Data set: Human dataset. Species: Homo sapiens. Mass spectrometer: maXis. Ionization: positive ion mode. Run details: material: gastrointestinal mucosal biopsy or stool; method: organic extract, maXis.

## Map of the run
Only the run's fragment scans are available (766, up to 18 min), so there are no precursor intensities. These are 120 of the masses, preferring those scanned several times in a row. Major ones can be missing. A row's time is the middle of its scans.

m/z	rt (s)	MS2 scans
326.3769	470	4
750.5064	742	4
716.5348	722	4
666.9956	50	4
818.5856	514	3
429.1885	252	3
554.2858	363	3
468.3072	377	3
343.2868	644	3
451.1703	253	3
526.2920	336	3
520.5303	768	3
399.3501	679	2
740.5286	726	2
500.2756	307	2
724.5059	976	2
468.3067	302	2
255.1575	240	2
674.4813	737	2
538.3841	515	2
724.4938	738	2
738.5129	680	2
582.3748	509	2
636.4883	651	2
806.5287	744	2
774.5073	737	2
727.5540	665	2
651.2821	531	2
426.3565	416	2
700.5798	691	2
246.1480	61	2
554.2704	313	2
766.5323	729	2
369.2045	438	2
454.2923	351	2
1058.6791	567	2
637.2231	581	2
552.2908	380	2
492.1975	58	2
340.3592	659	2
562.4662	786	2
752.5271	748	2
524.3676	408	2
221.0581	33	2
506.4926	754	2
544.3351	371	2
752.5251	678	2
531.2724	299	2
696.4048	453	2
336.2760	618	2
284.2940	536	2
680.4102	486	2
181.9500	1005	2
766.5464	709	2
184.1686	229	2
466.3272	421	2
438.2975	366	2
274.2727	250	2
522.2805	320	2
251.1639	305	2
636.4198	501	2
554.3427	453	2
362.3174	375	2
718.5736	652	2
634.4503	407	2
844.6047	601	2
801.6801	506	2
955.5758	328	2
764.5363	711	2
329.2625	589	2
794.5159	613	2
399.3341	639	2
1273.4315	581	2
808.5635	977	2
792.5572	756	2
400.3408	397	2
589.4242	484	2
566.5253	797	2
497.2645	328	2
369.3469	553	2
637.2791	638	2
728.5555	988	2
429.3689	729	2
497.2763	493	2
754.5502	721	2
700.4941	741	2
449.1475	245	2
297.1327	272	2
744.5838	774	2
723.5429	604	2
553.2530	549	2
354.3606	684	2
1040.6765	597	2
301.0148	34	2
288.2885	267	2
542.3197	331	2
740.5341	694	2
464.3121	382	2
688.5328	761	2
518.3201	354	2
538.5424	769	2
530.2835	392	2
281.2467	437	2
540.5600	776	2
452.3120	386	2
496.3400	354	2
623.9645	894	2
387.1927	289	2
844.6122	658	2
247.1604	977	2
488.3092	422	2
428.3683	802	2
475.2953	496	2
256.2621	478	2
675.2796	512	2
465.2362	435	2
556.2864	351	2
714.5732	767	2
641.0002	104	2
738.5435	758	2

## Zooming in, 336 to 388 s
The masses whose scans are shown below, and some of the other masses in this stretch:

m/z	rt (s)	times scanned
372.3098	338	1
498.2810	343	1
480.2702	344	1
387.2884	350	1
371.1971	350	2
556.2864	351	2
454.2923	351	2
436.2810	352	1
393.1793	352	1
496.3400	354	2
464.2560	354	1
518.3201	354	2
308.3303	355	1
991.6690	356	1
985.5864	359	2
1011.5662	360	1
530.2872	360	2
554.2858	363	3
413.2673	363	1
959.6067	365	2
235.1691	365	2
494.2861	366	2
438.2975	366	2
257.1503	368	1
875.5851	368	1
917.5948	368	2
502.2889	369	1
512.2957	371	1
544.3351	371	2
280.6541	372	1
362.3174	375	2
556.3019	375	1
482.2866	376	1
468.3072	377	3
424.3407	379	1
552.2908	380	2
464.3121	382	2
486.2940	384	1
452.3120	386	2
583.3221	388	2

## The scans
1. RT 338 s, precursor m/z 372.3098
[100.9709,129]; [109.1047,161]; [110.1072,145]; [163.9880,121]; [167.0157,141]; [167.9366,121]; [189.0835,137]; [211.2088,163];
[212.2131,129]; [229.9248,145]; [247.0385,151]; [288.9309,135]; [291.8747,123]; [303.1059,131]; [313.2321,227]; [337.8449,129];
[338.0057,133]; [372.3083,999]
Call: Ion formula probably C21H42NO4+. Some main peaks are unassigned, so the spectrum may be mixed.

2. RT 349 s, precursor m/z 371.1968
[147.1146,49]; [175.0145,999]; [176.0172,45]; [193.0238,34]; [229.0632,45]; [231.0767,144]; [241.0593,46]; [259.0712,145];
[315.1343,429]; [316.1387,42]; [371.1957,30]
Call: Ion C19H32O5P+, likely [M+H]+ of C19H31O5P; structure open.
Assigned peaks:
- 175.0145 C6H8O4P+
- 229.0632 C10H14O4P+
- 231.0767 C10H16O4P+
- 259.0712 C11H16O5P+
- 315.1343 C15H24O5P+
- 371.1957 C19H32O5P+ (precursor)
Structure candidates for C19H31O5P [M+H]+, most likely first:
- CC1(CO)COP(=O)(Oc2ccc(C(C)(C)C)cc2C(C)(C)C)OC1 (in silico) 0.15
- other 0.85

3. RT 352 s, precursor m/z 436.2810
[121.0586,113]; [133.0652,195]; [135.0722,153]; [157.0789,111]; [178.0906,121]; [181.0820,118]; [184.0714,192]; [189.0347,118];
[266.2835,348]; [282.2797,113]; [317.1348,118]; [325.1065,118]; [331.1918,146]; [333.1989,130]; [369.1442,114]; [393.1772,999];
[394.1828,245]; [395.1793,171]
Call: Ion formula C21H43NO6P+; adduct and structure open. This ion alone may not settle the call. Some main peaks are unassigned, so the spectrum may be mixed.

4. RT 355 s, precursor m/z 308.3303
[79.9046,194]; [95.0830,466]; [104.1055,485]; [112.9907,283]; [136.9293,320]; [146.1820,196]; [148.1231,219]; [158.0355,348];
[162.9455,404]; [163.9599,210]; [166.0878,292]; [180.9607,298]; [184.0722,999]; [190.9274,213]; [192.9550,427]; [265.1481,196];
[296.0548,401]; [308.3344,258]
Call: Small ions: 104.1055 C5H14NO+. Formula: undetermined. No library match.

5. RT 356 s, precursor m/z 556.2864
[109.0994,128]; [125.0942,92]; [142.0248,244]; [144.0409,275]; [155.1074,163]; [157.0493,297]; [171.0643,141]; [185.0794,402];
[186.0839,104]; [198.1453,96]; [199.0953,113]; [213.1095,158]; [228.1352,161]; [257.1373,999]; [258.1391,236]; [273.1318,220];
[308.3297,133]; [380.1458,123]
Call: Small ions: 155.1074 C9H15O2+. Formula candidates: C29H43NNaO8+ 0.10. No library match.

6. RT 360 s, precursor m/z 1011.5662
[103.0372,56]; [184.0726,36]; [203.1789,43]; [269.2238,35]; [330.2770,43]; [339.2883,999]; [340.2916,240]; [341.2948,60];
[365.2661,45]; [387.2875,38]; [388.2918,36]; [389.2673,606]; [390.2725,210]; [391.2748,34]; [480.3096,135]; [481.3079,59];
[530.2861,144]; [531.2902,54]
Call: Ion formula probably C48H89N2O16P2+. This ion alone may not settle the call.
Assigned peaks:
- 203.1789 C15H23+
- 330.2770 C22H36NO+
- 339.2883 C21H39O3+

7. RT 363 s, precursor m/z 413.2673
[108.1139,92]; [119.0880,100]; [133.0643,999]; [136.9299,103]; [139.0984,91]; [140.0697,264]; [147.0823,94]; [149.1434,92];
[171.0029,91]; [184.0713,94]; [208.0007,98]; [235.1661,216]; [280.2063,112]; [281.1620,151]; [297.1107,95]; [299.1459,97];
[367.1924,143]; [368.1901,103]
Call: Ion formula probably C26H37O4+. Some main peaks are unassigned, so the spectrum may be mixed.

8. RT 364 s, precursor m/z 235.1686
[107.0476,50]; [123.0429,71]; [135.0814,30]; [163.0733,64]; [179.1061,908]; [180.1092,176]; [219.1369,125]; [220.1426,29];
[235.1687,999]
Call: Likely 3,5-Ditert-butyl-4-hydroxybenzaldehyde, CC(C)(C)c1cc(C=O)cc(C(C)(C)C)c1O (C15H22O2, [M+H]+).
Assigned peaks:
- 107.0476 C7H7O+
- 123.0429 C7H7O2+
- 179.1061 C11H15O2+ (*c1cc(C=O)cc(C(C)(C)C)c1O)
- 219.1369 C14H19O2+
- 235.1687 C15H23O2+ (precursor)
Structure candidates for C15H22O2 [M+H]+, most likely first:
- 3,5-Ditert-butyl-4-hydroxybenzaldehyde, CC(C)(C)c1cc(C=O)cc(C(C)(C)C)c1O 0.87
- 3,5-Di-tert-butylsalicylaldehyde, CC(C)(C)c1cc(C=O)c(O)c(C(C)(C)C)c1 0.05
- other 0.08

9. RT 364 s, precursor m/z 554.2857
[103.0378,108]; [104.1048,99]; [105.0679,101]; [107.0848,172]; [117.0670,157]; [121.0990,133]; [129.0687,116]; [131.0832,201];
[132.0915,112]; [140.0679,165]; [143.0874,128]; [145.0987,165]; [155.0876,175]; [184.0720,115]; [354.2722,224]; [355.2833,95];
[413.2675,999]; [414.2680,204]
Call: Mass differences fit C2H8NO4P to 413.2675. Small ions: 103.0378 C4H7O3+. Formula: undetermined. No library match.

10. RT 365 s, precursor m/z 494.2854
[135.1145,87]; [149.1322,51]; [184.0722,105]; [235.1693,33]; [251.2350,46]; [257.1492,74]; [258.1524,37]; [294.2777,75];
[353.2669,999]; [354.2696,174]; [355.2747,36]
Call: Ion formula C23H45NO8P+; adduct and structure open. Class: Glycerophospholipids.
Assigned peaks:
- 149.1322 C11H17+
- 251.2350 C17H31O+
- 257.1492 C10H26O5P+
- 294.2777 C19H36NO+
- 353.2669 C21H37O4+

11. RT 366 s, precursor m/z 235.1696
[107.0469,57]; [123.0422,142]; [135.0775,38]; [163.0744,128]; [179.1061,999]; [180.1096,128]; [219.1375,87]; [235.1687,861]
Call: Likely 3,5-Ditert-butyl-4-hydroxybenzaldehyde, CC(C)(C)c1cc(C=O)cc(C(C)(C)C)c1O (C15H22O2, [M+H]+).
Assigned peaks:
- 163.0744 C10H11O2+
- 179.1061 C11H15O2+ (*c1cc(C=O)cc(C(C)(C)C)c1O)
- 219.1375 C14H19O2+
- 235.1687 C15H23O2+ (precursor)
Structure candidates for C15H22O2 [M+H]+, most likely first:
- 3,5-Ditert-butyl-4-hydroxybenzaldehyde, CC(C)(C)c1cc(C=O)cc(C(C)(C)C)c1O 0.89
- 3,5-Di-tert-butylsalicylaldehyde, CC(C)(C)c1cc(C=O)c(O)c(C(C)(C)C)c1 0.05
- other 0.06

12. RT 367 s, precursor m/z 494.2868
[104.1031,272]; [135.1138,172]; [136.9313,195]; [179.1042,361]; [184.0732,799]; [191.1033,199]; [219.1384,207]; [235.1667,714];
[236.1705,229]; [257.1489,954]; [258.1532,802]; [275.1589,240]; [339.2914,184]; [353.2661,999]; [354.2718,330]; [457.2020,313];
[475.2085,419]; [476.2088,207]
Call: Ion formula probably C23H45NO8P+. Class: Glycerophospholipids.
Assigned peaks:
- 219.1384 C14H19O2+
- 235.1667 C15H23O2+
- 257.1489 C10H26O5P+
- 353.2661 C21H37O4+

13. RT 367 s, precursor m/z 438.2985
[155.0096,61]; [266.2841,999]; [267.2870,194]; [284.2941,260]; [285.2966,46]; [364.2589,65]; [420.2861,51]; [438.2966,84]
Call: LPE O-16:1, C21H44NO6P, [M+H]+ (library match). Double-bond position and branching are not determined. (ether lysophosphatidylethanolamine).
Assigned peaks:
- 155.0096 C3H8O5P+
- 266.2841 C18H36N+
- 284.2941 C18H38NO+
- 364.2589 C18H39NO4P+
- 420.2861 C21H43NO5P+
- 438.2966 C21H45NO6P+ (precursor)

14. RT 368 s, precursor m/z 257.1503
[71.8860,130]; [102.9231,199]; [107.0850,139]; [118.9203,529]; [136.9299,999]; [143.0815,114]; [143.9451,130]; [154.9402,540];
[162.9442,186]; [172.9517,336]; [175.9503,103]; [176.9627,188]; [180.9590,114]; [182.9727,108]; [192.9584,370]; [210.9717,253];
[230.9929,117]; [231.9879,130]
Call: Elutes with scan 8, and together they fit one molecule, C15H22O2, as [M+H]+ there and [M+Na]+ here. So this ion is probably C15H22NaO2+.

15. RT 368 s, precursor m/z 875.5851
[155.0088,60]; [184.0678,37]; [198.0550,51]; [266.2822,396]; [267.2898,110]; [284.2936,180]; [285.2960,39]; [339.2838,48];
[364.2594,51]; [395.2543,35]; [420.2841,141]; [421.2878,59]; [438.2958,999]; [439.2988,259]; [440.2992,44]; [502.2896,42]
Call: Elutes with scan 13, and together they fit one molecule, C21H44NO6P, as [M+H]+ there and [2M+H]+ here. The ion is then C42H89N2O12P2+.
Assigned peaks:
- 198.0550 C12H8NO2+
- 266.2822 C18H36N+
- 284.2936 C18H38NO+
- 420.2841 C21H43NO5P+

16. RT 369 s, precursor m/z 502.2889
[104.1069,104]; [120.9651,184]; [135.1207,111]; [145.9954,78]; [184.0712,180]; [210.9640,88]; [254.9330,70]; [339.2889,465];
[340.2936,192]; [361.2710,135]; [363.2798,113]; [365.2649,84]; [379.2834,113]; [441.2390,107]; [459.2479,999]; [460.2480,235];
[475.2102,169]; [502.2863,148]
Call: Ion formula C23H46NNaO7P+; adduct and structure open. Class: Glycerophospholipids.
Assigned peaks:
- 104.1069 C5H14NO+
- 361.2710 C21H38NaO3+
- 441.2390 C21H39NaO6P+
- 459.2479 C21H41NaO7P+
- 502.2863 C23H46NNaO7P+ (precursor)

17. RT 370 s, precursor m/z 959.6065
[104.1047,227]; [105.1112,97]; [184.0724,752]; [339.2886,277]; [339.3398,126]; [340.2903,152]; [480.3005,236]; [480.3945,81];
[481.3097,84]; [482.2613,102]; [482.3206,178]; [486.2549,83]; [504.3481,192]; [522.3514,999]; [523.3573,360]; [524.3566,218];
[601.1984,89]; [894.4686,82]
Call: Ion formula probably C46H93N2O14P2+. This scan alone may not settle the call.

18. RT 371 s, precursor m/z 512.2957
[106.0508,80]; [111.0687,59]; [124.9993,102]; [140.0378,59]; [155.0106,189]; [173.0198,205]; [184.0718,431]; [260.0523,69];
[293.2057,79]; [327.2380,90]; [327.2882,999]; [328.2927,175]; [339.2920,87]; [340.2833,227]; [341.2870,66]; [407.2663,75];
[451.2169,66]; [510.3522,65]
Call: Tentatively the lipid LPS 17:0 (C23H46NO9P, [M+H]+).
Assigned peaks:
- 106.0508 C3H8NO3+
- 124.9993 C2H6O4P+
- 155.0106 C3H8O5P+
- 173.0198 C3H10O6P+
- 260.0523 C6H15NO8P+
- 327.2882 C20H39O3+
- 340.2833 C20H38NO3+

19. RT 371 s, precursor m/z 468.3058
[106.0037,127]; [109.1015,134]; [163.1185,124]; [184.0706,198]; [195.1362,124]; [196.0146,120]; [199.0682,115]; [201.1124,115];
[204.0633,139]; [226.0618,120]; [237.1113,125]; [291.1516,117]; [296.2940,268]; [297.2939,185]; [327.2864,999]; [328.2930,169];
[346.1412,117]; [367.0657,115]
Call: Ion formula probably C22H47NO7P+. Class: Glycerophospholipids. This scan alone may not settle the call.
Assigned peaks:
- 109.1015 C8H13+
- 195.1362 C12H19O2+
- 201.1124 C10H17O4+
- 226.0618 C10H13NO3P+
- 237.1113 C13H17O4+
- 296.2940 C19H38NO+
- 327.2864 C20H39O3+

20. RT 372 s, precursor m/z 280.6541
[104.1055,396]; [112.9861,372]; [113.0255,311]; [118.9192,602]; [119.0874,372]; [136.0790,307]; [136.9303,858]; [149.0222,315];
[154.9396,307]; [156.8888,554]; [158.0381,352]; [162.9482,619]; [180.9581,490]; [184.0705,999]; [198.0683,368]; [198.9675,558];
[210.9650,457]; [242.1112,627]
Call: Reads as inorganic or metal-containing ion. This scan alone may not settle the call.

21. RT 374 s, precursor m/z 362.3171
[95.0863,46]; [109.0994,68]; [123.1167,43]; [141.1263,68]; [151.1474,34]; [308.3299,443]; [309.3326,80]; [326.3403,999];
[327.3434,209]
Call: Ion formula probably C21H45ClNO+.
Assigned peaks:
- 95.0863 C7H11+
- 123.1167 C9H15+
- 141.1263 C9H17O+
- 308.3299 C21H42N+
- 326.3403 C21H44NO+

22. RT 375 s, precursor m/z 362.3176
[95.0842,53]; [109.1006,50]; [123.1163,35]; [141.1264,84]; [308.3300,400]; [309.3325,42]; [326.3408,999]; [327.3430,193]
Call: Ion formula probably C21H45ClNO+.
Assigned peaks:
- 95.0842 C7H11+
- 109.1006 C8H13+
- 141.1264 C9H17O+
- 308.3300 C21H42N+
- 326.3408 C21H44NO+

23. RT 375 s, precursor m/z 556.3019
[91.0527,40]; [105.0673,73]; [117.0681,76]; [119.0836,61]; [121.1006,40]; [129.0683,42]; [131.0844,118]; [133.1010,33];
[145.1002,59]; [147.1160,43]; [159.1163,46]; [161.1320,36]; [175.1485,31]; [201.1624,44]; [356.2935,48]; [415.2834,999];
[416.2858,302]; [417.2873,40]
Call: Ion formula C28H47NO8P+; adduct and structure open. Class: Glycerophospholipids.
Assigned peaks:
- 121.1006 C9H13+
- 129.0683 C10H9+
- 131.0844 C10H11+
- 145.1002 C11H13+
- 147.1160 C11H15+
- 159.1163 C12H15+
- 201.1624 C15H21+
- 356.2935 C24H38NO+
- 415.2834 C26H39O4+

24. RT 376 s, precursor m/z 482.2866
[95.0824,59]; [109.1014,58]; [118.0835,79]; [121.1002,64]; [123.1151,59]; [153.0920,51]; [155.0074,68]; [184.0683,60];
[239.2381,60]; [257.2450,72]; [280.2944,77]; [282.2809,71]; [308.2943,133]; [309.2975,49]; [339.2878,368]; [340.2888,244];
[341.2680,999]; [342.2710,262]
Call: Ion formula C22H45NO8P+; adduct and structure open. Class: Glycerophospholipids.
Assigned peaks:
- 109.1014 C8H13+
- 121.1002 C9H13+
- 123.1151 C9H15+
- 239.2381 C16H31O+
- 257.2450 C16H33O2+
- 308.2943 C20H38NO+
- 339.2878 C21H39O3+
- 341.2680 C20H37O4+

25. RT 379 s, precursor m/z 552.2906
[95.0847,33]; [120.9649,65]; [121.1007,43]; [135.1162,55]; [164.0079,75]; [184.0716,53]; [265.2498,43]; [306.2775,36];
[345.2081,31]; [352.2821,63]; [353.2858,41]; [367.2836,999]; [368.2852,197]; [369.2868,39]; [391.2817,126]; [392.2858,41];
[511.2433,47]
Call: Ion formula C25H47NO10P+; adduct and structure open. Class: Glycerophospholipids.
Assigned peaks:
- 121.1007 C9H13+
- 135.1162 C10H15+
- 265.2498 C18H33O+
- 352.2821 C21H38NO3+
- 367.2836 C22H39O4+
- 391.2817 C24H39O4+

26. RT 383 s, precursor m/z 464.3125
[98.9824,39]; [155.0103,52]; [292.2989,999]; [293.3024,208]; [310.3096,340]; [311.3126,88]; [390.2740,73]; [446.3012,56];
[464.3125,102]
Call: C23H46NO6P, seen as [M+H]+: LPE O-18:2. Class: ether lysophosphatidylethanolamine.
Assigned peaks:
- 155.0103 C3H8O5P+
- 292.2989 C20H38N+
- 310.3096 C20H40NO+
- 390.2740 C20H41NO4P+
- 446.3012 C23H45NO5P+
- 464.3125 C23H47NO6P+ (precursor)

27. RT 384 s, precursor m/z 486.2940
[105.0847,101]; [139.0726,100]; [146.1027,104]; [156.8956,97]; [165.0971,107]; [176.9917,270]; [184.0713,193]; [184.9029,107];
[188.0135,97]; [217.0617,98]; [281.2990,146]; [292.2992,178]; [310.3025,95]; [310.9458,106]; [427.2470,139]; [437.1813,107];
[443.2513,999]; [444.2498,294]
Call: Comes out with scan 26, and together they fit one molecule, C23H46NO6P, as [M+H]+ there and [M+Na]+ here. Tentatively the lipid LPE O-18:2 (C23H46NO6P, [M+Na]+). This scan alone may not settle the call.
Assigned peaks:
- 139.0726 C6H12NaO2+
- 176.9917 C3H7NaO5P+
- 292.2992 C20H38N+
- 443.2513 C21H41NaO6P+
- 444.2498 C20H40NNaO6P+

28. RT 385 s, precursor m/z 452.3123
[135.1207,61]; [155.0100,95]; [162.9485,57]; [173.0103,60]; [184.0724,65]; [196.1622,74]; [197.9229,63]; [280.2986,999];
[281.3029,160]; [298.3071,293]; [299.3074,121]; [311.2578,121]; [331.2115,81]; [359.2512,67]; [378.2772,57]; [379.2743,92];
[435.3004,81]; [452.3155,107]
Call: Ion formula probably C22H47NO6P+.
Assigned peaks:
- 155.0100 C3H8O5P+
- 280.2986 C19H38N+
- 298.3071 C19H40NO+
- 311.2578 C19H35O3+
- 378.2772 C19H41NO4P+
- 452.3155 C22H47NO6P+ (precursor)

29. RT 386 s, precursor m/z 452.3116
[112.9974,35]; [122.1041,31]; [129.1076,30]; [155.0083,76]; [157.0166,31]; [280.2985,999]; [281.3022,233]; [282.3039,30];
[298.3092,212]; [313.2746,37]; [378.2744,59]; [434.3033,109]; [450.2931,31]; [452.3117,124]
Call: Probably LPE O-17:1, C22H46NO6P, as [M+H]+.
Assigned peaks:
- 280.2985 C19H38N+
- 298.3092 C19H40NO+
- 378.2744 C19H41NO4P+
- 434.3033 C22H45NO5P+
- 452.3117 C22H47NO6P+ (precursor)

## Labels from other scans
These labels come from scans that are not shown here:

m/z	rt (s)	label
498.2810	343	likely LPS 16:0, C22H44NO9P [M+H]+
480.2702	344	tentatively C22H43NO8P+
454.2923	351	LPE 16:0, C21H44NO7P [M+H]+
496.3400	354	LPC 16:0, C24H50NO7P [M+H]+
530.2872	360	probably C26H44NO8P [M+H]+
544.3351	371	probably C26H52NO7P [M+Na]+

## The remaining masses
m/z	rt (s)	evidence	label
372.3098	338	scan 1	tentatively C21H42NO4+ (the spectrum may be mixed)
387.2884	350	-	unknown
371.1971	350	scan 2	probably C19H31O5P [M+H]+
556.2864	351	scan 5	unknown
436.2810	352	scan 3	probably C21H43NO6P+ (the spectrum may be mixed)
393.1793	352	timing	probably [M+Na]+ of the molecule that gives 371.1971 (C19H31O5P)
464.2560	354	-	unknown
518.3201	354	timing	probably [M+Na]+ of the molecule that gives 496.3400 (LPC 16:0)
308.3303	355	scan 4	unknown
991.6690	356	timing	probably [2M+H]+ of the molecule that gives 496.3400 (LPC 16:0)
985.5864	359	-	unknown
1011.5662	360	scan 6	tentatively C48H89N2O16P2+
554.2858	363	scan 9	unknown
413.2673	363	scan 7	tentatively C26H37O4+ (the spectrum may be mixed)
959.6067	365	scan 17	tentatively C46H93N2O14P2+
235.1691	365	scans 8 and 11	likely 3,5-Ditert-butyl-4-hydroxybenzaldehyde, C15H22O2 [M+H]+, usually a lab contaminant
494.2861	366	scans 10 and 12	C23H45NO8P+
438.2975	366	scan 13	putatively LPE O-16:1, C21H44NO6P [M+H]+
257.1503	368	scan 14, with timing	probably [M+Na]+ of the molecule that gives 235.1691 (likely 3,5-Ditert-butyl-4-hydroxybenzaldehyde), usually a lab contaminant
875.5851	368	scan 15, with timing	probably [2M+H]+ of the molecule that gives 438.2975 (putatively LPE O-16:1)
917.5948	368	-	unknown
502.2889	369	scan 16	C23H46NNaO7P+
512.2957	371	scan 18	tentatively LPS 17:0, C23H46NO9P [M+H]+
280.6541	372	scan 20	probably an inorganic or metal-containing ion
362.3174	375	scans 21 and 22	tentatively C21H45ClNO+
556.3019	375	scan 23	C28H47NO8P+
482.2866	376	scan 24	C22H45NO8P+
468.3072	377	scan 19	tentatively C22H47NO7P+
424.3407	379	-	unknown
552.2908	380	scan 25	C25H47NO10P+
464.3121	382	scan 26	putatively LPE O-18:2, C23H46NO6P [M+H]+
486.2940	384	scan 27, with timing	probably [M+Na]+ of the molecule that gives 464.3121 (putatively LPE O-18:2)
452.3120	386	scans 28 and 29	likely LPE O-17:1, C22H46NO6P [M+H]+
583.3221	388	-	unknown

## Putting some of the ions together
- At 350 s, 2 masses probably come from one molecule, C19H31O5P: 371.1971 [M+H]+ and 393.1793 [M+Na]+.
- At 354 s, 3 masses probably come from one molecule, LPC 16:0 (C24H50NO7P): 496.3400 [M+H]+, 518.3201 [M+Na]+ and 991.6690 [2M+H]+.
- At 365 s, 2 masses probably come from one molecule, likely 3,5-Ditert-butyl-4-hydroxybenzaldehyde (C15H22O2), usually a lab contaminant: 235.1691 [M+H]+ and 257.1503 [M+Na]+.
- At 366 s, 2 masses probably come from one molecule, putatively LPE O-16:1 (C21H44NO6P): 438.2975 [M+H]+ and 875.5851 [2M+H]+.
- At 382 s, 2 masses probably come from one molecule, putatively LPE O-18:2 (C23H46NO6P): 464.3121 [M+H]+ and 486.2940 [M+Na]+.